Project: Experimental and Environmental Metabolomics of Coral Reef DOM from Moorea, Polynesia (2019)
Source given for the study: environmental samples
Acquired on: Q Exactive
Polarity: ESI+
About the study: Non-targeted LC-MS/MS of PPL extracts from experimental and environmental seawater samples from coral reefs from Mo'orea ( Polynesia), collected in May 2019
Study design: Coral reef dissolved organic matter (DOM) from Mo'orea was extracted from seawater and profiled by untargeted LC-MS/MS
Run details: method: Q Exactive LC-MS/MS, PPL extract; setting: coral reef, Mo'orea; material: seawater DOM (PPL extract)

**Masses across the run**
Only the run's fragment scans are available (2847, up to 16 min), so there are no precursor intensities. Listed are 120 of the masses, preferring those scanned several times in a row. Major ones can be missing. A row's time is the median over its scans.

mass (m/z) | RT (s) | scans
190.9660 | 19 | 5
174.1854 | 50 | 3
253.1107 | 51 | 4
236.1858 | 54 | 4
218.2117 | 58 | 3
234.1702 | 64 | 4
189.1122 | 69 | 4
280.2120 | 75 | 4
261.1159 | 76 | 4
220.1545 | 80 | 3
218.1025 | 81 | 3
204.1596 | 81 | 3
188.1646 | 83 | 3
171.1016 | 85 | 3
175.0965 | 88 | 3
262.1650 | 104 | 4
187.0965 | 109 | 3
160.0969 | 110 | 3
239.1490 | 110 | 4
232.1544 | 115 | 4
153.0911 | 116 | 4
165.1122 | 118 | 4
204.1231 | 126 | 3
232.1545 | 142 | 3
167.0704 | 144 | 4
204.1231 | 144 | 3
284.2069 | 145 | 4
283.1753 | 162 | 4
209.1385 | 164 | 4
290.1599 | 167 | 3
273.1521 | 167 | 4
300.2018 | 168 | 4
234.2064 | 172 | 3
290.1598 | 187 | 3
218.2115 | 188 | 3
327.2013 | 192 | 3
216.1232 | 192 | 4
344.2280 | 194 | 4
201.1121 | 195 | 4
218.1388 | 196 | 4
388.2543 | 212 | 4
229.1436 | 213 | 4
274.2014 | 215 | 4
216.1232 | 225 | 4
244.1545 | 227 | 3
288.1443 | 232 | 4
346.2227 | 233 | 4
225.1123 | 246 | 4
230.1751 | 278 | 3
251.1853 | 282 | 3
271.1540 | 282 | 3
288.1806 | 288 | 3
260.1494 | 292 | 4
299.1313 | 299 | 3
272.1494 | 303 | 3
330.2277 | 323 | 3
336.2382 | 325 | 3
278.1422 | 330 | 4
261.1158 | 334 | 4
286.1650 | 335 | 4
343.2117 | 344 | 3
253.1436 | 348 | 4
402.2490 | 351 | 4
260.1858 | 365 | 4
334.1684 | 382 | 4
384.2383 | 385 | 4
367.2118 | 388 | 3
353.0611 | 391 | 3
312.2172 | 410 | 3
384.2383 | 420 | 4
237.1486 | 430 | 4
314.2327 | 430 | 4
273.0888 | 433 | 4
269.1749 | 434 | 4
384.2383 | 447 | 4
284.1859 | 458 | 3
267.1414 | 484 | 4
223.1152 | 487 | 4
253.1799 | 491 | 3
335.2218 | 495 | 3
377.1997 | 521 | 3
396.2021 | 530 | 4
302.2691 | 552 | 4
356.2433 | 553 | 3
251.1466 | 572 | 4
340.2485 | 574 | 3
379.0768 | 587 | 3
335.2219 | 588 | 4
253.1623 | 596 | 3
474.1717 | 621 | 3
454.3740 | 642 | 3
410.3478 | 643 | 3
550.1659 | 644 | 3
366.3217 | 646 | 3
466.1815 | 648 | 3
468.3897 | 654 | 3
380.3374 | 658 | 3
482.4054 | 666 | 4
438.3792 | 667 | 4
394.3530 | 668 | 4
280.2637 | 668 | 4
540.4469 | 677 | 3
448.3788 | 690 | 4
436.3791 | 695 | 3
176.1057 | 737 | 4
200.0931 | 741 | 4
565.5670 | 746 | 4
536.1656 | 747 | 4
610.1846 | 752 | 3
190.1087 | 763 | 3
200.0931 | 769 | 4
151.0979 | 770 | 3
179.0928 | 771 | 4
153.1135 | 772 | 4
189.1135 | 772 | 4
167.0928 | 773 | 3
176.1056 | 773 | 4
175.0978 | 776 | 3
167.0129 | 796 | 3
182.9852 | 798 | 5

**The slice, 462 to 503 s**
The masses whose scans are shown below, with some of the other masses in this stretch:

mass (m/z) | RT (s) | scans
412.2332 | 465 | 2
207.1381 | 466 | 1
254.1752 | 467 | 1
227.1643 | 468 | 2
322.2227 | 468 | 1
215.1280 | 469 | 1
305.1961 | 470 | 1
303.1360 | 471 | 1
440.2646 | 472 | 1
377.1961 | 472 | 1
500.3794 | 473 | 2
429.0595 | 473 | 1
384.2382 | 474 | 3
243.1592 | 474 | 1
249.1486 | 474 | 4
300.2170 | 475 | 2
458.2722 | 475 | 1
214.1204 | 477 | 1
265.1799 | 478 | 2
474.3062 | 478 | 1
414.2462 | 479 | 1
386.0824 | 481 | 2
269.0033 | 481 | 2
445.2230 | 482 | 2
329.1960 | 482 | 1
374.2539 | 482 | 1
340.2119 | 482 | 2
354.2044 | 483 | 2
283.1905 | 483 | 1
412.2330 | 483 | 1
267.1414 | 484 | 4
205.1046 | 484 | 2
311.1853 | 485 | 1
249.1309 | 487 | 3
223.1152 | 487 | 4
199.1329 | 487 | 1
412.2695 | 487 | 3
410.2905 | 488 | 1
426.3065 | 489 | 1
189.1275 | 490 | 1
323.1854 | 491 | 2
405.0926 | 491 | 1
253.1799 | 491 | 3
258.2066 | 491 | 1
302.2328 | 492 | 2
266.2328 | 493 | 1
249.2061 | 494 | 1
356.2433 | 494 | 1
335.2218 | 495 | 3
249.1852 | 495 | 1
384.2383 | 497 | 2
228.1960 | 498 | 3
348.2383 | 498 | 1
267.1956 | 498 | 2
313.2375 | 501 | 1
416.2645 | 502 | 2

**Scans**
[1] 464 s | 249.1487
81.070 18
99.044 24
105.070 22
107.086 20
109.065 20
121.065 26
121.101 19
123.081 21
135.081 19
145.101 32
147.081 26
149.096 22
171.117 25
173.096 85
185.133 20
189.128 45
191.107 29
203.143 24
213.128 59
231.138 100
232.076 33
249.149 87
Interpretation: The ion is C15H21O3+. Class: Prenol lipids.

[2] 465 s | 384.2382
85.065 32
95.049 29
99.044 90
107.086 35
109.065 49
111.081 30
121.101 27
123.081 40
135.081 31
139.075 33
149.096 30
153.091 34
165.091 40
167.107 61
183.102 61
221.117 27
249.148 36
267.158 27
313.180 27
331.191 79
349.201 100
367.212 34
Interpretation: Ion C20H34NO6+, likely [M+NH4]+ of C20H30O6; structure open.

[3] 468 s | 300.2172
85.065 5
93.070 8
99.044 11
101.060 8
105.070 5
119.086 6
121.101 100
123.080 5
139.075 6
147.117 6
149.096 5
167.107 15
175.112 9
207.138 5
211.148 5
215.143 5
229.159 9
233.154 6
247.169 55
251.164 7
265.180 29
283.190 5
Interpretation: The ion is C16H30NO4+.

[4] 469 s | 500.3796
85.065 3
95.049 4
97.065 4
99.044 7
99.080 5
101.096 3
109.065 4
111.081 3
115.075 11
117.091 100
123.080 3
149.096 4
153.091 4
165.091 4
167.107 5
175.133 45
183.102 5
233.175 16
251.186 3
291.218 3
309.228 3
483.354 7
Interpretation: Likely PPG (8), CC(O)COC(C)COC(C)COC(C)COC(C)COC(C)COC(C)COC(C)CO (C24H50O9, [M+NH4]+). Class: Organooxygen compounds.
Structure candidates for C24H50O9 [M+NH4]+, most likely first: PPG (8), CC(O)COC(C)COC(C)COC(C)COC(C)COC(C)COC(C)COC(C)CO, p=0.74; OCCCOCCCOCCCOCCCOCCCOCCCOCCCOCCCO, p=0.05; CC(O)COC(C)COC(C)COC(C)COCC(C)OCC(C)OCC(C)OCC(C)O, p=0.04; not listed, p=0.17

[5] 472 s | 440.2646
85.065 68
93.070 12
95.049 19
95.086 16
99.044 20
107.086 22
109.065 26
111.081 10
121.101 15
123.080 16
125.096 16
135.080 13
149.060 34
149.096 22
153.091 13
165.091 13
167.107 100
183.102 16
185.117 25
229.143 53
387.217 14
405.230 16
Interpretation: Ion C23H38NO7+, likely [M+NH4]+ of C23H34O7; structure open.

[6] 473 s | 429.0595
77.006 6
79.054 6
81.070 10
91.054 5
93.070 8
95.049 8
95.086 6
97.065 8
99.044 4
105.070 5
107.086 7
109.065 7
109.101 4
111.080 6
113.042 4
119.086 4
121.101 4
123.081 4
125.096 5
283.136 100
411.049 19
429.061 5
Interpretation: Losses from the precursor: H2O to 411.049. Low-mass fragments fit 107.086 C8H11+, 97.065 C6H9O+, 95.049 C6H7O+, 93.070 C7H9+, 81.070 C6H9+. Candidate ion formulas, none certain: C24H18BrN2O+, score 0.89. Top candidate: [M+H]+ of C24H17BrN2O. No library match.

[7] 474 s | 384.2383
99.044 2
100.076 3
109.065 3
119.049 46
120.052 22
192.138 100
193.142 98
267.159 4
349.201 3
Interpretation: The ion is C20H34NO6+. This scan alone may not settle the call.

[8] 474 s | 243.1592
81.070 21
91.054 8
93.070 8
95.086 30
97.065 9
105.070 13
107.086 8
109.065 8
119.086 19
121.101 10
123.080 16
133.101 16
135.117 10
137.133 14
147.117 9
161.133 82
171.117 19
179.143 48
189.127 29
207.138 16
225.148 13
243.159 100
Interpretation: Losses from the precursor: H2O to 225.148, 2 H2O to 207.138, 3 H2O to 189.127, CH2O2 + H2O to 179.143. A weak lead: FA 13:2;O2, C13H22O4, [M+H]+.

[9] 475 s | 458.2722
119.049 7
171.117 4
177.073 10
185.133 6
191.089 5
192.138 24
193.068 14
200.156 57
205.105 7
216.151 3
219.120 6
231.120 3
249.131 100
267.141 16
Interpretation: Ion formula probably C27H40NO3S+.

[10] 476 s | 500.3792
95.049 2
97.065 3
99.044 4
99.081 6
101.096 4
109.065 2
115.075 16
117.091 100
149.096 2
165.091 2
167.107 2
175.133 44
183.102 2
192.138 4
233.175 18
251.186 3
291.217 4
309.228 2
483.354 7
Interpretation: Likely PPG (8), CC(O)COC(C)COC(C)COC(C)COC(C)COC(C)COC(C)COC(C)CO (C24H50O9, [M+NH4]+). Class: Organooxygen compounds.
Structure candidates for C24H50O9 [M+NH4]+, most likely first: PPG (8), CC(O)COC(C)COC(C)COC(C)COC(C)COC(C)COC(C)COC(C)CO, p=0.75; OCCCOCCCOCCCOCCCOCCCOCCCOCCCOCCCO, p=0.05; CC(O)COC(C)COC(C)COC(C)COCC(C)OCC(C)OCC(C)OCC(C)O, p=0.04; not listed, p=0.16

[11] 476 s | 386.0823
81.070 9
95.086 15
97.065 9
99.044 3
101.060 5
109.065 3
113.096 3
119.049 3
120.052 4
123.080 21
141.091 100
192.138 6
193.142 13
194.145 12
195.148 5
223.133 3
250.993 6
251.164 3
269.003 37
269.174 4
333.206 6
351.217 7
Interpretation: Ion formula probably C17H21ClNO5S+.

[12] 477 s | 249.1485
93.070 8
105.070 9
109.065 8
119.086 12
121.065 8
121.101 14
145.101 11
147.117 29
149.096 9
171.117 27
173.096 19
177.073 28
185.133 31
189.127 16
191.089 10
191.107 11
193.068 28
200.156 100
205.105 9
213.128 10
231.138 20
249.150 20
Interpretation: Losses from the precursor: H2O to 231.138, C2H4O2 to 189.127, CH2O2 + H2O to 185.133. The ion is C15H21O3+.

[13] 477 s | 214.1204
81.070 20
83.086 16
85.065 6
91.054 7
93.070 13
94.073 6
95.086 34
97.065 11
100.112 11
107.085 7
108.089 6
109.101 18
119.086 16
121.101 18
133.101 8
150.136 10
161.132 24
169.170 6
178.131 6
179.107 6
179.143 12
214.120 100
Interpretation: Ion formula probably C12H17NNaO+. This scan alone may not settle the call.

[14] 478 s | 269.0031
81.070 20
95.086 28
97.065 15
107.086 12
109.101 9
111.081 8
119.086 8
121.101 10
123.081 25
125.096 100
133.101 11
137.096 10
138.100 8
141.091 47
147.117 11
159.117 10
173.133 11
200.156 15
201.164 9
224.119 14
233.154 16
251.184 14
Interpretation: Formula: undetermined. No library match.

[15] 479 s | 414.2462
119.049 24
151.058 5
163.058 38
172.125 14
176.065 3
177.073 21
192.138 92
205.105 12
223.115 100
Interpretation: Candidate ion formulas, none certain: C25H36NO2S+, score 0.90. Top candidate: [M+H]+ of C25H35NO2S. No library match.

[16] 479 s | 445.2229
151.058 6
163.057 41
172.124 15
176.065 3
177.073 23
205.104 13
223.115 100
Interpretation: Ion formula probably C26H37O2S2+.

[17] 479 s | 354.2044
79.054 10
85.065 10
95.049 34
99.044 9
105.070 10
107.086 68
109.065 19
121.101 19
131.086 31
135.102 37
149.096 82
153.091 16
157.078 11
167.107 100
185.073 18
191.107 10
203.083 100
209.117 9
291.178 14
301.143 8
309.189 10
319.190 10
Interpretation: Low-mass fragments fit 167.107 C10H15O2+, 135.102 C6H15O3+, 131.086 C10H11+, 107.086 C8H11+, 95.049 C6H7O+. Formula: undetermined. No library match.

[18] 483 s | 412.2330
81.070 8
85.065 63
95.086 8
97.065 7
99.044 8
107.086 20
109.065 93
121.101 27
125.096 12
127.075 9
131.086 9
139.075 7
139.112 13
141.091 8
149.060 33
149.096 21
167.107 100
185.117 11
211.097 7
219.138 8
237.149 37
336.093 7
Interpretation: Ion C21H34NO7+, likely [M+NH4]+ of C21H30O7; structure open.

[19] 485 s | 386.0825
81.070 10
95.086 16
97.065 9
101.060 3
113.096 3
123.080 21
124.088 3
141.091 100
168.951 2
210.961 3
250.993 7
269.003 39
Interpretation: Ion formula probably C17H21ClNO5S+.

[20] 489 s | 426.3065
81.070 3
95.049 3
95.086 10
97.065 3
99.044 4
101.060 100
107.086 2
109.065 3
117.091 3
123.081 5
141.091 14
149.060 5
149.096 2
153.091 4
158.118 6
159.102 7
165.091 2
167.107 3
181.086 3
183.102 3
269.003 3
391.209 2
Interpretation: Ion C20H44NO8+, likely [M+NH4]+ of C20H40O8; structure open. This scan alone may not settle the call.

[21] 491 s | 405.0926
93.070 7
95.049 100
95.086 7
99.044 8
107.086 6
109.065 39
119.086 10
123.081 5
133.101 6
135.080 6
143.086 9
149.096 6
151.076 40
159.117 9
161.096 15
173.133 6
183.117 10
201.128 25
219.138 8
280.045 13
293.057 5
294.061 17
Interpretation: Low-mass fragments fit 151.076 C9H11O2+, 143.086 C11H11+, 119.086 C9H11+, 109.065 C7H9O+, 95.049 C6H7O+. Candidate ion formulas, none certain: C18H17N2O9+, score 0.34. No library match.

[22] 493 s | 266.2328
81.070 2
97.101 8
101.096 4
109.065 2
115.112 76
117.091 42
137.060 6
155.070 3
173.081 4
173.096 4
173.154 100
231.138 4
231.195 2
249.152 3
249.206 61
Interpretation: Losses from the precursor: NH3 to 249.206. Likely Tri(propylene glycol) butyl ether, CCCCOCC(C)OCC(C)OCC(C)O (C13H28O4, [M+NH4]+).
Structure candidates for C13H28O4 [M+NH4]+, most likely first: Tri(propylene glycol) butyl ether, CCCCOCC(C)OCC(C)OCC(C)O, p=0.70; 3-[3-(3-butoxypropoxy)propoxy]propan-1-ol, CCCCOCCCOCCCOCCCO, p=0.08; not listed, p=0.22

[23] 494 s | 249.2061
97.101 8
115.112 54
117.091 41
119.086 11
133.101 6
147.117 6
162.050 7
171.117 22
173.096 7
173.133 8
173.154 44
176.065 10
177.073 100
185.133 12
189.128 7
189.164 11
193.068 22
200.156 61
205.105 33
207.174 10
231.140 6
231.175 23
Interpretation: Elutes with scan 22, and together they fit one molecule, C13H28O4, as [M+NH4]+ there and [M+H]+ here. The ion is then C13H29O4+.

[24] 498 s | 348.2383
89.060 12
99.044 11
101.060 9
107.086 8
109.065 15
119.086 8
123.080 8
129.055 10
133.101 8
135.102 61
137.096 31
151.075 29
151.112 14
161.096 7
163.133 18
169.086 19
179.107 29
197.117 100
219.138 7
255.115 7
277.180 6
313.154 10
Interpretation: Ion C17H34NO6+, likely [M+NH4]+ of C17H30O6; structure open. This scan alone may not settle the call.

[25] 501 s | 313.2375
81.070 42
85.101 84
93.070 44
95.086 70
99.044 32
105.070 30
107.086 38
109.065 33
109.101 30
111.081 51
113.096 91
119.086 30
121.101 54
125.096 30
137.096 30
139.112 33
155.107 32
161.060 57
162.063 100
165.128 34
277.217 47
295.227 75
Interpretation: Losses from the precursor: H2O to 295.227, 2 H2O to 277.217. The ion is C18H33O4+.

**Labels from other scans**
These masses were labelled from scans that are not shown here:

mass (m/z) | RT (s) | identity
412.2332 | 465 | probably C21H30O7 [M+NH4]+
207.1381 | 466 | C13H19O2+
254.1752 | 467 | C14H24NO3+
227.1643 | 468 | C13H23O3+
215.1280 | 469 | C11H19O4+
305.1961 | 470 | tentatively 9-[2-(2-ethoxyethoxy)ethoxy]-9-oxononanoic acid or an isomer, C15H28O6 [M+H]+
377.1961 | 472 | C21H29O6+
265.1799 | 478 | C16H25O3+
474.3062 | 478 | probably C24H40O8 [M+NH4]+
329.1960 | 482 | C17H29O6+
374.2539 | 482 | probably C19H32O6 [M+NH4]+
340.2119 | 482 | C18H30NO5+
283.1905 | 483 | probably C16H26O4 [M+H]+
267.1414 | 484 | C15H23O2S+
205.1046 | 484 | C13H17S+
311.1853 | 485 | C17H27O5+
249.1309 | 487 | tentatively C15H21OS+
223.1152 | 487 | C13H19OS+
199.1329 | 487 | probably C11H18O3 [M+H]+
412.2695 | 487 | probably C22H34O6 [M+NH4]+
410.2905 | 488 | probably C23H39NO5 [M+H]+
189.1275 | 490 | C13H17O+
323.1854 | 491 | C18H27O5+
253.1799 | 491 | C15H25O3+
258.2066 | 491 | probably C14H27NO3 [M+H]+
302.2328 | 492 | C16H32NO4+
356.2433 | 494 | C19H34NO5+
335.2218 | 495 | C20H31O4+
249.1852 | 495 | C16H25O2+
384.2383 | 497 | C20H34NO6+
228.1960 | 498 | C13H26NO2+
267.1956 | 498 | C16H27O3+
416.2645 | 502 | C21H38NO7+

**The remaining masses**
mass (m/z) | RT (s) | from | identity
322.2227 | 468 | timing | probably [M+NH4]+ of the molecule that gives 305.1961 (C15H28O6)
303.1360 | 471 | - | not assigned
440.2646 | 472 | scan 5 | probably C23H34O7 [M+NH4]+
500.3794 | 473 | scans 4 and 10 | likely PPG (8), C24H50O9 [M+NH4]+, usually a lab contaminant
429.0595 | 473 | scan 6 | not assigned
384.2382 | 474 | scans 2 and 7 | probably C20H30O6 [M+NH4]+
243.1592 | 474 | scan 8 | tentatively FA 13:2;O2, C13H22O4 [M+H]+
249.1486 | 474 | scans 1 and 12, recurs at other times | C15H21O3+ (perhaps background, or a peak's tail)
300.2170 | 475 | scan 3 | C16H30NO4+
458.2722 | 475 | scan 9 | tentatively C27H40NO3S+
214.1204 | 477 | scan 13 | tentatively C12H17NNaO+
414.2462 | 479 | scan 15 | not assigned
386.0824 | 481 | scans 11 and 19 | tentatively C17H21ClNO5S+
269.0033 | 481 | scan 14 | not assigned
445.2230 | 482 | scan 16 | tentatively C26H37O2S2+
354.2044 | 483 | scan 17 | not assigned
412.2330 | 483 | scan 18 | probably C21H30O7 [M+NH4]+
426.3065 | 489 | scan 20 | probably C20H40O8 [M+NH4]+
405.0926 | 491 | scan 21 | not assigned
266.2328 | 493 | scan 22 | likely Tri(propylene glycol) butyl ether, C13H28O4 [M+NH4]+, usually a lab contaminant
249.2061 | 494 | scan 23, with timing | probably [M+H]+ of the molecule that gives 266.2328 (likely Tri(propylene glycol) butyl ether), usually a lab contaminant
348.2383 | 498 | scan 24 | probably C17H30O6 [M+NH4]+
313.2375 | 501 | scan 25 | C18H33O4+

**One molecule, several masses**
- At 470 s, 2 masses probably come from one molecule, tentatively 9-[2-(2-ethoxyethoxy)ethoxy]-9-oxononanoic acid or an isomer (C15H28O6): 305.1961 [M+H]+ and 322.2227 [M+NH4]+.
- At 493 s, 2 masses probably come from one molecule, likely Tri(propylene glycol) butyl ether (C13H28O4), usually a lab contaminant: 266.2328 [M+NH4]+ and 249.2061 [M+H]+.